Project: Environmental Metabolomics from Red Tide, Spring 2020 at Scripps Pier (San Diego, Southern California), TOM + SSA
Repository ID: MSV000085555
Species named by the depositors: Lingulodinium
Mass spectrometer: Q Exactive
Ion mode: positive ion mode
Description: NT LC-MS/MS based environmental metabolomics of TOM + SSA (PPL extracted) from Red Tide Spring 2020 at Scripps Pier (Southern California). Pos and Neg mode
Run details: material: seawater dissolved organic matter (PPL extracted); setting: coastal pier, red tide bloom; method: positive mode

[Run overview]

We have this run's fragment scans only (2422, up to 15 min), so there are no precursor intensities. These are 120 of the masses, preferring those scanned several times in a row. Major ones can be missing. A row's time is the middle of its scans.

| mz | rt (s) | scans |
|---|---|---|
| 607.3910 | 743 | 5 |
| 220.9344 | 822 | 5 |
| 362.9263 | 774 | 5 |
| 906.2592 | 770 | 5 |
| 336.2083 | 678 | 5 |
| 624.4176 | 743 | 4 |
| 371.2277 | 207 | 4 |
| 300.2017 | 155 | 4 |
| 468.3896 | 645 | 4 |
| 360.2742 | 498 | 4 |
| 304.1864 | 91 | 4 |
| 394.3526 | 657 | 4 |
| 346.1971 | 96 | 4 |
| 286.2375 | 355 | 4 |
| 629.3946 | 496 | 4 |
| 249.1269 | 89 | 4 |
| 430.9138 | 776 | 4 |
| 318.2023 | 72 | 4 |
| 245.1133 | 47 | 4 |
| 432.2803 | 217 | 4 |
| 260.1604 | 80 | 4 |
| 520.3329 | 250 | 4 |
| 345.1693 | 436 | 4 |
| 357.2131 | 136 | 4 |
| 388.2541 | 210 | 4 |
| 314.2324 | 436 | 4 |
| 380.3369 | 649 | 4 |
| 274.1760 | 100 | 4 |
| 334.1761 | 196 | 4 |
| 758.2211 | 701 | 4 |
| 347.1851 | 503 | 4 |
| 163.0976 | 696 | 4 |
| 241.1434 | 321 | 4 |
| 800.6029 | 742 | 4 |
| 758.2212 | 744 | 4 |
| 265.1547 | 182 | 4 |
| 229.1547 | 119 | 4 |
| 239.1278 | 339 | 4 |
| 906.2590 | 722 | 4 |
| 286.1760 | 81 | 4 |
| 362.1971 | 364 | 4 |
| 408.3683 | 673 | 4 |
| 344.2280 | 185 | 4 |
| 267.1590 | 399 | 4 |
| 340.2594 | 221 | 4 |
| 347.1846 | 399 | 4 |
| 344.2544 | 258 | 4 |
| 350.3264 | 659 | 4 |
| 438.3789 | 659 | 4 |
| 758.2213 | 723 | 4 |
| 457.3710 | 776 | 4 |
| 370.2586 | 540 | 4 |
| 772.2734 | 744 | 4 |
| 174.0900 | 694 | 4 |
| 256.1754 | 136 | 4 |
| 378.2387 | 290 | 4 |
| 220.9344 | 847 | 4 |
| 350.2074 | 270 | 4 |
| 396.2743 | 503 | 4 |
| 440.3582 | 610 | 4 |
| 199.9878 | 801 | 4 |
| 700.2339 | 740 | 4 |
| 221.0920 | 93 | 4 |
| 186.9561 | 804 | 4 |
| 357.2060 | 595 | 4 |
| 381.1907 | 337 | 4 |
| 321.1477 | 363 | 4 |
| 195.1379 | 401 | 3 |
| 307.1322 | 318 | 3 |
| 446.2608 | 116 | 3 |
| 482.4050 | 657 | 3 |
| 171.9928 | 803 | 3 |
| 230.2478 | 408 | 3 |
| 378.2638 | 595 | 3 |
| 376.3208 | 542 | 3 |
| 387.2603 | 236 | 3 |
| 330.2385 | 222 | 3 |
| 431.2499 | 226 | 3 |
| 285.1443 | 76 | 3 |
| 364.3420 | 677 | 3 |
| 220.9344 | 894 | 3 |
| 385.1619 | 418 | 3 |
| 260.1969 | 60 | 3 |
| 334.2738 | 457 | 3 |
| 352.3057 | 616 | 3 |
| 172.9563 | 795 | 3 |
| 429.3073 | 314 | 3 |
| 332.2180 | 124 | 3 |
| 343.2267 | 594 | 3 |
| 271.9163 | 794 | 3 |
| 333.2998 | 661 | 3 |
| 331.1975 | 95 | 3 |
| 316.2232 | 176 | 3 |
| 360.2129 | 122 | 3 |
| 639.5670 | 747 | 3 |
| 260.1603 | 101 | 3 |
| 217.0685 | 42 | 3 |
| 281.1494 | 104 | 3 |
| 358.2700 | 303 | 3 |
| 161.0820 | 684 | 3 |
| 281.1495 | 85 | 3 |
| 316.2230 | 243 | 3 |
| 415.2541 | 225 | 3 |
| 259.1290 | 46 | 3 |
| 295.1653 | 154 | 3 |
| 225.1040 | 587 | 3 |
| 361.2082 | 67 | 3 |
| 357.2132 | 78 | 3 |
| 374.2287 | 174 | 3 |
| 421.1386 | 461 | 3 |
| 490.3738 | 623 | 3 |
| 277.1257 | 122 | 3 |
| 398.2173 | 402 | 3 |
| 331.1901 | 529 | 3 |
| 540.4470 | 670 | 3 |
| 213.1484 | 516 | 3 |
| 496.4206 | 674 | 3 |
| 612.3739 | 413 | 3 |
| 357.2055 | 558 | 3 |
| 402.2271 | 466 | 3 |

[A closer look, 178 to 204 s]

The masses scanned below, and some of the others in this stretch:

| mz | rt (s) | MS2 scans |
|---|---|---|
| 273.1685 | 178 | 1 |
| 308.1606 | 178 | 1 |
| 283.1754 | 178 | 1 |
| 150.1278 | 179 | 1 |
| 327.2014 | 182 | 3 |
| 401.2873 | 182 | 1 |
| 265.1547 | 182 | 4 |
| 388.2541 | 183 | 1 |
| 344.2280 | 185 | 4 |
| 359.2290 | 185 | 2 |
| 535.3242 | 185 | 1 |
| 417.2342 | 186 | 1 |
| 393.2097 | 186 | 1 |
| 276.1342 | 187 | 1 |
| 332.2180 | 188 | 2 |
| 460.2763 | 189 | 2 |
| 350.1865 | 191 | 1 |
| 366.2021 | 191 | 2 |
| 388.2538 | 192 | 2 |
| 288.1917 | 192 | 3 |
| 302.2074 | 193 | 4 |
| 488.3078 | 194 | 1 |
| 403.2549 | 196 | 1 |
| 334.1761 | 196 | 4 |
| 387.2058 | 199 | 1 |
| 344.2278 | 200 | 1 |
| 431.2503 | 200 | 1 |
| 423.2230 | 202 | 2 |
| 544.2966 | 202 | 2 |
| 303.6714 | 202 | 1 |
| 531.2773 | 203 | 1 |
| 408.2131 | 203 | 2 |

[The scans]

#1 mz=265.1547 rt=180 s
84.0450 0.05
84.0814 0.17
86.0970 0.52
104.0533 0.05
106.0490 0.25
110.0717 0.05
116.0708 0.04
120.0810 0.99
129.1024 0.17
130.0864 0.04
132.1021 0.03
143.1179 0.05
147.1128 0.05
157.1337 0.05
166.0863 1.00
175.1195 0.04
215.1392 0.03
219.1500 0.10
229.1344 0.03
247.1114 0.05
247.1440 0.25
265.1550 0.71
Composition C14H21N2O3+; not identified further. Class: Carboxylic acids and derivatives.
Peak assignments: m/z 265.1550 C14H21N2O3+ (precursor) | m/z 247.1440 C14H19N2O2+ (loss of H2O) | m/z 219.1500 C13H19N2O+ (loss of CH2O2) | m/z 166.0863 C9H12NO2+ (loss of C5H9NO) | m/z 157.1337 C8H17N2O+ | m/z 147.1128 C6H15N2O2+ | m/z 143.1179 C7H15N2O+ | m/z 130.0864 C6H12NO2+ | m/z 129.1024 C6H13N2O+ | m/z 120.0810 C8H10N+ | m/z 116.0708 C5H10NO2+ | m/z 86.0970 C5H12N+ | m/z 84.0814 C5H10N+ | m/z 84.0450 C4H6NO+

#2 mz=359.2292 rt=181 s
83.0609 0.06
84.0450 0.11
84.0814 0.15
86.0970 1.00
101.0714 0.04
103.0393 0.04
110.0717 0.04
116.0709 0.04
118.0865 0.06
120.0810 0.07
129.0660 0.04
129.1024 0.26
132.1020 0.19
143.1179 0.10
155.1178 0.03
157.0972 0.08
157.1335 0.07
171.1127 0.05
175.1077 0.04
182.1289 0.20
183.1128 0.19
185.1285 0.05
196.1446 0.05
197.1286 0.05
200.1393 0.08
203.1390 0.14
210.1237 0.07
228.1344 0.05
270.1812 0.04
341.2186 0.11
C16H31N4O5+; most likely C16H30N4O5 as [M+H]+. No structure assigned.
Peak assignments: m/z 341.2186 C16H29N4O4+ (loss of H2O) | m/z 270.1812 C13H24N3O3+ (loss of C3H7NO2) | m/z 228.1344 C10H18N3O3+ | m/z 210.1237 C10H16N3O2+ | m/z 203.1390 C9H19N2O3+ | m/z 200.1393 C9H18N3O2+ | m/z 197.1286 C10H17N2O2+ | m/z 196.1446 C10H18N3O+ | m/z 185.1285 C9H17N2O2+ | m/z 183.1128 C9H15N2O2+ | m/z 182.1289 C9H16N3O+ | m/z 175.1077 C7H15N2O3+ | m/z 171.1127 C8H15N2O2+ | m/z 157.1335 C8H17N2O+ | m/z 157.0972 C7H13N2O2+ | m/z 143.1179 C7H15N2O+ | m/z 132.1020 C6H14NO2+ | m/z 129.1024 C6H13N2O+ | m/z 129.0660 C5H9N2O2+ | m/z 120.0810 C8H10N+ | m/z 118.0865 C5H12NO2+ | m/z 110.0717 C5H8N3+ | m/z 86.0970 C5H12N+ | m/z 84.0814 C5H10N+ | m/z 84.0450 C4H6NO+ | m/z 83.0609 C4H7N2+

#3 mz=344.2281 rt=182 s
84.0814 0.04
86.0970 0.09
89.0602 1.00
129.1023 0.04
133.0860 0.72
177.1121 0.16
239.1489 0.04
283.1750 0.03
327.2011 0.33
C14H30O8, seen as [M+NH4]+; assigned to heptaethylene glycol, OCCOCCOCCOCCOCCOCCOCCO.
Peak assignments: m/z 327.2011 C14H31O8+ (loss of NH3) | m/z 177.1121 C8H17O4+ (*CCOCCOCCOCCO) | m/z 133.0860 C6H13O3+ (*CCOCCOCCO) | m/z 89.0602 C4H9O2+ (*CCOCCO)
Candidates for C14H30O8 [M+NH4]+, with the chance of each: heptaethylene glycol, OCCOCCOCCOCCOCCOCCOCCO (95%) | none of these (5%)

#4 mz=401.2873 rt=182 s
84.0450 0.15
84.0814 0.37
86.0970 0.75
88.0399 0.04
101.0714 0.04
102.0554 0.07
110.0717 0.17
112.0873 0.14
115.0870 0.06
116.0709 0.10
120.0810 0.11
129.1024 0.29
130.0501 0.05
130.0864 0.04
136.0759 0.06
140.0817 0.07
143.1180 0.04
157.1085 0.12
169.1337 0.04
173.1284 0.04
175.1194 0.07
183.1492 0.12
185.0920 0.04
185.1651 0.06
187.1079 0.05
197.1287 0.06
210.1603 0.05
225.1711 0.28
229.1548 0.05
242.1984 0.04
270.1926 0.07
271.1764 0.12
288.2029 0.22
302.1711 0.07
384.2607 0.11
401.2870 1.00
Likely isoleucylleucylarginine, CCC(C)C(N)C(=O)NC(CC(C)C)C(=O)NC(CCCN=C(N)N)C(=O)O or a close isomer (C18H36N6O4, [M+H]+).
Peak assignments: m/z 401.2870 C18H37N6O4+ (precursor) | m/z 384.2607 C18H34N5O4+ (loss of NH3) | m/z 288.2029 C12H26N5O3+ | m/z 271.1764 C12H23N4O3+ | m/z 270.1926 C12H24N5O2+ | m/z 242.1984 C11H24N5O+ | m/z 229.1548 C11H21N2O3+ | m/z 225.1711 C11H21N4O+ | m/z 210.1603 C11H20N3O+ | m/z 197.1287 C10H17N2O2+ | m/z 187.1079 C8H15N2O3+ | m/z 185.1651 C10H21N2O+ | m/z 185.0920 C8H13N2O3+ | m/z 183.1492 C10H19N2O+ | m/z 175.1194 C6H15N4O2+ | m/z 173.1284 C8H17N2O2+ | m/z 169.1337 C9H17N2O+ | m/z 157.1085 C6H13N4O+ | m/z 143.1180 C7H15N2O+ | m/z 140.0817 C6H10N3O+ | m/z 136.0759 C8H10NO+ | m/z 130.0864 C6H12NO2+ | m/z 130.0501 C5H8NO3+ | m/z 129.1024 C6H13N2O+ | m/z 120.0810 C8H10N+ | m/z 116.0709 C5H10NO2+ | m/z 115.0870 C5H11N2O+ | m/z 112.0873 C5H10N3+ | m/z 110.0717 C5H8N3+ | m/z 102.0554 C4H8NO2+ | m/z 101.0714 C4H9N2O+ | m/z 88.0399 C3H6NO2+ | m/z 86.0970 C5H12N+ | m/z 84.0814 C5H10N+ | m/z 84.0450 C4H6NO+

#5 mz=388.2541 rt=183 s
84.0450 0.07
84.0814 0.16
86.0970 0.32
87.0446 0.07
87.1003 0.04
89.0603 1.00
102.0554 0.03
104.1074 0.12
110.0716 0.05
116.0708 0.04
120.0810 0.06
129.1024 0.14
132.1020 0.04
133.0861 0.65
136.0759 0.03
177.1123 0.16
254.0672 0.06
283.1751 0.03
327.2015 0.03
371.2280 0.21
Composition C16H38NO9+; not identified further.
Peak assignments: m/z 371.2280 C16H35O9+ (loss of NH3) | m/z 177.1123 C8H17O4+ | m/z 133.0861 C6H13O3+ | m/z 89.0603 C4H9O2+ | m/z 87.0446 C4H7O2+

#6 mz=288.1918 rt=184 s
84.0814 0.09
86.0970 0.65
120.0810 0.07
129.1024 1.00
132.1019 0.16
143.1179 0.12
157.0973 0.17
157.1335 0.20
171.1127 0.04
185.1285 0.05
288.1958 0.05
C13H26N3O4+; most likely C13H25N3O4 as [M+H]+. No structure assigned.
Peak assignments: m/z 185.1285 C9H17N2O2+ | m/z 157.1335 C8H17N2O+ | m/z 157.0973 C7H13N2O2+ | m/z 143.1179 C7H15N2O+ | m/z 132.1019 C6H14NO2+ | m/z 129.1024 C6H13N2O+ | m/z 120.0810 C8H10N+ | m/z 86.0970 C5H12N+ | m/z 84.0814 C5H10N+
Candidates for C13H25N3O4 [M+H]+, with the chance of each: Gly-Val-Leu, CC(C)CC(NC(=O)C(NC(=O)CN)C(C)C)C(=O)O (10%) | Gly-Leu-Val, CC(C)CC(NC(=O)CN)C(=O)NC(C(=O)O)C(C)C (8%) | Leu-Gly-Val, CC(C)CC(N)C(=O)NCC(=O)NC(C(=O)O)C(C)C (7%) | Gly-Ile-Val, CCC(C)C(NC(=O)CN)C(=O)NC(C(=O)O)C(C)C (6%) | Gly-Val-Ile, CCC(C)C(NC(=O)C(NC(=O)CN)C(C)C)C(=O)O (5%) | none of these (64%)

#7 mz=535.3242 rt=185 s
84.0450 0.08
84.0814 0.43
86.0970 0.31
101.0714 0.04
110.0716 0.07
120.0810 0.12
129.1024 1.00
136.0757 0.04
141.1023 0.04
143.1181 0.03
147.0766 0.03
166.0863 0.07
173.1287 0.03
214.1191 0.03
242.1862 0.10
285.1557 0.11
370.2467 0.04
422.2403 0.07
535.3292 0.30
By mass alone: 129.1024 C6H13N2O+, 120.0810 C8H10N+, 110.0716 C5H8N3+, 86.0970 C5H12N+, 84.0814 C5H10N+, 84.0450 C4H6NO+.

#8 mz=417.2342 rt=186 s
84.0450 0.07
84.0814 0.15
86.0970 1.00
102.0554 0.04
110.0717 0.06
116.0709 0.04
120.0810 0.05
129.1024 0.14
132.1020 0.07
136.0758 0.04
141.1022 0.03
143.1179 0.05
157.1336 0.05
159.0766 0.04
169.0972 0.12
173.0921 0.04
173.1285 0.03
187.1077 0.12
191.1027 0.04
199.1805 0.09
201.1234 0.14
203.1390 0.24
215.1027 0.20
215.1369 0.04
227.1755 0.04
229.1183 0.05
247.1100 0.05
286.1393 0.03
C18H33N4O7+; most likely C18H32N4O7 as [M+H]+. No structure assigned.
Peak assignments: m/z 229.1183 C10H17N2O4+ | m/z 227.1755 C12H23N2O2+ | m/z 215.1027 C9H15N2O4+ | m/z 203.1390 C9H19N2O3+ | m/z 201.1234 C9H17N2O3+ | m/z 199.1805 C11H23N2O+ | m/z 187.1077 C8H15N2O3+ | m/z 169.0972 C8H13N2O2+ | m/z 157.1336 C8H17N2O+ | m/z 143.1179 C7H15N2O+ | m/z 136.0758 C8H10NO+ | m/z 132.1020 C6H14NO2+ | m/z 129.1024 C6H13N2O+ | m/z 120.0810 C8H10N+ | m/z 110.0717 C5H8N3+ | m/z 86.0970 C5H12N+ | m/z 84.0814 C5H10N+ | m/z 84.0450 C4H6NO+

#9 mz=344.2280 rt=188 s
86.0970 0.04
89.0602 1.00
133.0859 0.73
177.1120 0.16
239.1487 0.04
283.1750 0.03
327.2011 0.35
C14H30O8, seen as [M+NH4]+; assigned to heptaethylene glycol, OCCOCCOCCOCCOCCOCCOCCO.
Peak assignments: m/z 327.2011 C14H31O8+ (loss of NH3) | m/z 177.1120 C8H17O4+ (*CCOCCOCCOCCO) | m/z 133.0859 C6H13O3+ (*CCOCCOCCO) | m/z 89.0602 C4H9O2+ (*CCOCCO)
Candidates for C14H30O8 [M+NH4]+, with the chance of each: heptaethylene glycol, OCCOCCOCCOCCOCCOCCOCCO (96%) | none of these (4%)

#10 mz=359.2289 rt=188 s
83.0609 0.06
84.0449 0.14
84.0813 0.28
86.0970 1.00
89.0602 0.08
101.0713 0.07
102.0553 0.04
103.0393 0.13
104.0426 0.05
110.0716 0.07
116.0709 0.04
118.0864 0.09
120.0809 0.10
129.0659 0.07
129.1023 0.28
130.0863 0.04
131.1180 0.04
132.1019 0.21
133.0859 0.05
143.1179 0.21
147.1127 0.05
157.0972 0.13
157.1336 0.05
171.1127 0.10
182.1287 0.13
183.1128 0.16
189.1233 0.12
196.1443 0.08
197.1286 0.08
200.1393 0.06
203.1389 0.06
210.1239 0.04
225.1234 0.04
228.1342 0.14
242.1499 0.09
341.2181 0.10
C16H31N4O5+; most likely C16H30N4O5 as [M+H]+. No structure assigned.
Peak assignments: m/z 341.2181 C16H29N4O4+ (loss of H2O) | m/z 242.1499 C11H20N3O3+ | m/z 228.1342 C10H18N3O3+ | m/z 210.1239 C10H16N3O2+ | m/z 203.1389 C9H19N2O3+ | m/z 200.1393 C9H18N3O2+ | m/z 197.1286 C10H17N2O2+ | m/z 196.1443 C10H18N3O+ | m/z 189.1233 C8H17N2O3+ | m/z 183.1128 C9H15N2O2+ | m/z 182.1287 C9H16N3O+ | m/z 171.1127 C8H15N2O2+ | m/z 157.1336 C8H17N2O+ | m/z 157.0972 C7H13N2O2+ | m/z 147.1127 C6H15N2O2+ | m/z 143.1179 C7H15N2O+ | m/z 133.0859 C6H13O3+ | m/z 132.1019 C6H14NO2+ | m/z 131.1180 C6H15N2O+ | m/z 130.0863 C6H12NO2+ | m/z 129.1023 C6H13N2O+ | m/z 129.0659 C5H9N2O2+ | m/z 120.0809 C8H10N+ | m/z 118.0864 C5H12NO2+ | m/z 116.0709 C5H10NO2+ | m/z 110.0716 C5H8N3+ | m/z 103.0393 C4H7O3+ | m/z 102.0553 C4H8NO2+ | m/z 101.0713 C4H9N2O+ | m/z 89.0602 C4H9O2+ | m/z 86.0970 C5H12N+ | m/z 84.0813 C5H10N+ | m/z 84.0449 C4H6NO+ | m/z 83.0609 C4H7N2+

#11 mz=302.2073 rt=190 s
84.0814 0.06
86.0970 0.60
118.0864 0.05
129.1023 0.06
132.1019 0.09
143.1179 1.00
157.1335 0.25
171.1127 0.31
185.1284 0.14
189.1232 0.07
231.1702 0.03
C14H28N3O4+; most likely C14H27N3O4 as [M+H]+. No structure assigned.
Peak assignments: m/z 189.1232 C8H17N2O3+ | m/z 185.1284 C9H17N2O2+ | m/z 171.1127 C8H15N2O2+ | m/z 157.1335 C8H17N2O+ | m/z 143.1179 C7H15N2O+ | m/z 132.1019 C6H14NO2+ | m/z 129.1023 C6H13N2O+ | m/z 118.0864 C5H12NO2+ | m/z 86.0970 C5H12N+ | m/z 84.0814 C5H10N+
Candidates for C14H27N3O4 [M+H]+, with the chance of each: Ala-Val-Leu, CC(C)CC(NC(=O)C(NC(=O)C(C)N)C(C)C)C(=O)O (9%) | Ala-Val-Ile, CCC(C)C(NC(=O)C(NC(=O)C(C)N)C(C)C)C(=O)O (6%) | none of these (85%)

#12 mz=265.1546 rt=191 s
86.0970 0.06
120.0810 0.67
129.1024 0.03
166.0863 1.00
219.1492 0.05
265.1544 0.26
C14H21N2O3+; most likely C14H20N2O3 as [M+H]+. No structure assigned.
Peak assignments: m/z 265.1544 C14H21N2O3+ (precursor) | m/z 219.1492 C13H19N2O+ (loss of CH2O2) | m/z 166.0863 C9H12NO2+ (loss of C5H9NO) | m/z 120.0810 C8H10N+ | m/z 86.0970 C5H12N+

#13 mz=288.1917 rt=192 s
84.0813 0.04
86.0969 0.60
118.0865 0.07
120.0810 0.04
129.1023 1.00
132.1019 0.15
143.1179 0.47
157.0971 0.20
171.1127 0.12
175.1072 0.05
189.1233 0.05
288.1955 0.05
C13H26N3O4+; most likely C13H25N3O4 as [M+H]+. No structure assigned.
Peak assignments: m/z 288.1955 C13H26N3O4+ (precursor) | m/z 189.1233 C8H17N2O3+ (loss of C5H9NO) | m/z 175.1072 C7H15N2O3+ | m/z 171.1127 C8H15N2O2+ | m/z 157.0971 C7H13N2O2+ | m/z 143.1179 C7H15N2O+ | m/z 132.1019 C6H14NO2+ | m/z 129.1023 C6H13N2O+ | m/z 118.0865 C5H12NO2+ | m/z 86.0969 C5H12N+ | m/z 84.0813 C5H10N+
Candidates for C13H25N3O4 [M+H]+, with the chance of each: Gly-Val-Leu, CC(C)CC(NC(=O)C(NC(=O)CN)C(C)C)C(=O)O (10%) | Gly-Leu-Val, CC(C)CC(NC(=O)CN)C(=O)NC(C(=O)O)C(C)C (8%) | Leu-Gly-Val, CC(C)CC(N)C(=O)NCC(=O)NC(C(=O)O)C(C)C (7%) | Gly-Ile-Val, CCC(C)C(NC(=O)CN)C(=O)NC(C(=O)O)C(C)C (6%) | Gly-Val-Ile, CCC(C)C(NC(=O)C(NC(=O)CN)C(C)C)C(=O)O (5%) | none of these (64%)

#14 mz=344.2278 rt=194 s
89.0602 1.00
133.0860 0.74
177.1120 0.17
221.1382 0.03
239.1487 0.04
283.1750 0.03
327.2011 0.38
C14H30O8, seen as [M+NH4]+; assigned to heptaethylene glycol, OCCOCCOCCOCCOCCOCCOCCO. Class: Organooxygen compounds.
Peak assignments: m/z 327.2011 C14H31O8+ (loss of NH3) | m/z 177.1120 C8H17O4+ (*CCOCCOCCOCCO) | m/z 133.0860 C6H13O3+ (*CCOCCOCCO) | m/z 89.0602 C4H9O2+ (*CCOCCO)
Candidates for C14H30O8 [M+NH4]+, with the chance of each: heptaethylene glycol, OCCOCCOCCOCCOCCOCCOCCO (96%) | none of these (4%)

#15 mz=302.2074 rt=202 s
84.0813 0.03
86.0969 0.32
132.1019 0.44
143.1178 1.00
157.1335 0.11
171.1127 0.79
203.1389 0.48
C14H28N3O4+; most likely C14H27N3O4 as [M+H]+. No structure assigned.
Peak assignments: m/z 203.1389 C9H19N2O3+ (loss of C5H9NO) | m/z 171.1127 C8H15N2O2+ | m/z 157.1335 C8H17N2O+ | m/z 143.1178 C7H15N2O+ | m/z 132.1019 C6H14NO2+ | m/z 86.0969 C5H12N+
Candidates for C14H27N3O4 [M+H]+, with the chance of each: Val-Ala-Ile, CCC(C)C(NC(=O)C(C)NC(=O)C(N)C(C)C)C(=O)O (12%) | Val-Ala-Leu, CC(C)CC(NC(=O)C(C)NC(=O)C(N)C(C)C)C(=O)O (9%) | none of these (79%)

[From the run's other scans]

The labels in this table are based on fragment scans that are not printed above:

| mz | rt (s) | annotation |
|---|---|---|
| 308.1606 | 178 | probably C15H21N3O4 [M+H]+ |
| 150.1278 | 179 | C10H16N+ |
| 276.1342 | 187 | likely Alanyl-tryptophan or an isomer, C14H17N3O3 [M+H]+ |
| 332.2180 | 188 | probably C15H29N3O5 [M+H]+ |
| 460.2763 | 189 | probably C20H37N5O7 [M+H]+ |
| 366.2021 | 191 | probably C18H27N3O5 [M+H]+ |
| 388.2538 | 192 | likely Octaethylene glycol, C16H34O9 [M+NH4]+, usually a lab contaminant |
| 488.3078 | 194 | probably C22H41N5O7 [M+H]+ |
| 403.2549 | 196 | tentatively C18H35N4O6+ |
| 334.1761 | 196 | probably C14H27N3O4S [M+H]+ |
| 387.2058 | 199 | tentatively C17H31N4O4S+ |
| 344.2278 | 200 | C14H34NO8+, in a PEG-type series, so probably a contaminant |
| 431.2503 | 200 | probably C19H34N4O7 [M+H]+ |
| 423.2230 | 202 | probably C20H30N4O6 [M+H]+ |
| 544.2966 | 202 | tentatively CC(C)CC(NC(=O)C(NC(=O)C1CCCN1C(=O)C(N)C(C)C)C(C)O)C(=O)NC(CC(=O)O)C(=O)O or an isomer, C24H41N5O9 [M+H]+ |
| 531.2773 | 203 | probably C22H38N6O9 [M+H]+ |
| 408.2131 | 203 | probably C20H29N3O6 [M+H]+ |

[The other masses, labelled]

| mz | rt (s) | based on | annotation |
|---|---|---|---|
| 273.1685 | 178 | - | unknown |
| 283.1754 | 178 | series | likely an ethoxylated polymer, one of a series 44.026 Da apart in neutral mass |
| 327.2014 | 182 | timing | probably [M+H]+ of the molecule that gives 344.2280 (heptaethylene glycol), usually a lab contaminant |
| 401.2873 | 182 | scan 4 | likely isoleucylleucylarginine or an isomer, C18H36N6O4 [M+H]+ |
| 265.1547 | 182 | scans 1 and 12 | probably C14H20N2O3 [M+H]+ |
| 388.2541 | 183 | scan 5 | C16H38NO9+, in a PEG-type series, so probably a contaminant |
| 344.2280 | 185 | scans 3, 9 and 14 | heptaethylene glycol, C14H30O8 [M+NH4]+, usually a lab contaminant |
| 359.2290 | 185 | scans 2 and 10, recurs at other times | probably C16H30N4O5 [M+H]+ (perhaps background, or a peak's tail) |
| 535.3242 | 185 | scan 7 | unknown |
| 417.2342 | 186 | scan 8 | probably C18H32N4O7 [M+H]+ |
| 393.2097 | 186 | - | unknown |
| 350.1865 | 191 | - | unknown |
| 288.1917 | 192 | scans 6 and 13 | probably C13H25N3O4 [M+H]+ |
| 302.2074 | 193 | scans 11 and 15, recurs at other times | probably C14H27N3O4 [M+H]+ (perhaps background, or a peak's tail) |
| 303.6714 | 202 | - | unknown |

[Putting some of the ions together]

- At 185 s, 2 masses probably come from one molecule, heptaethylene glycol (C14H30O8), usually a lab contaminant: 344.2280 [M+NH4]+ and 327.2014 [M+H]+.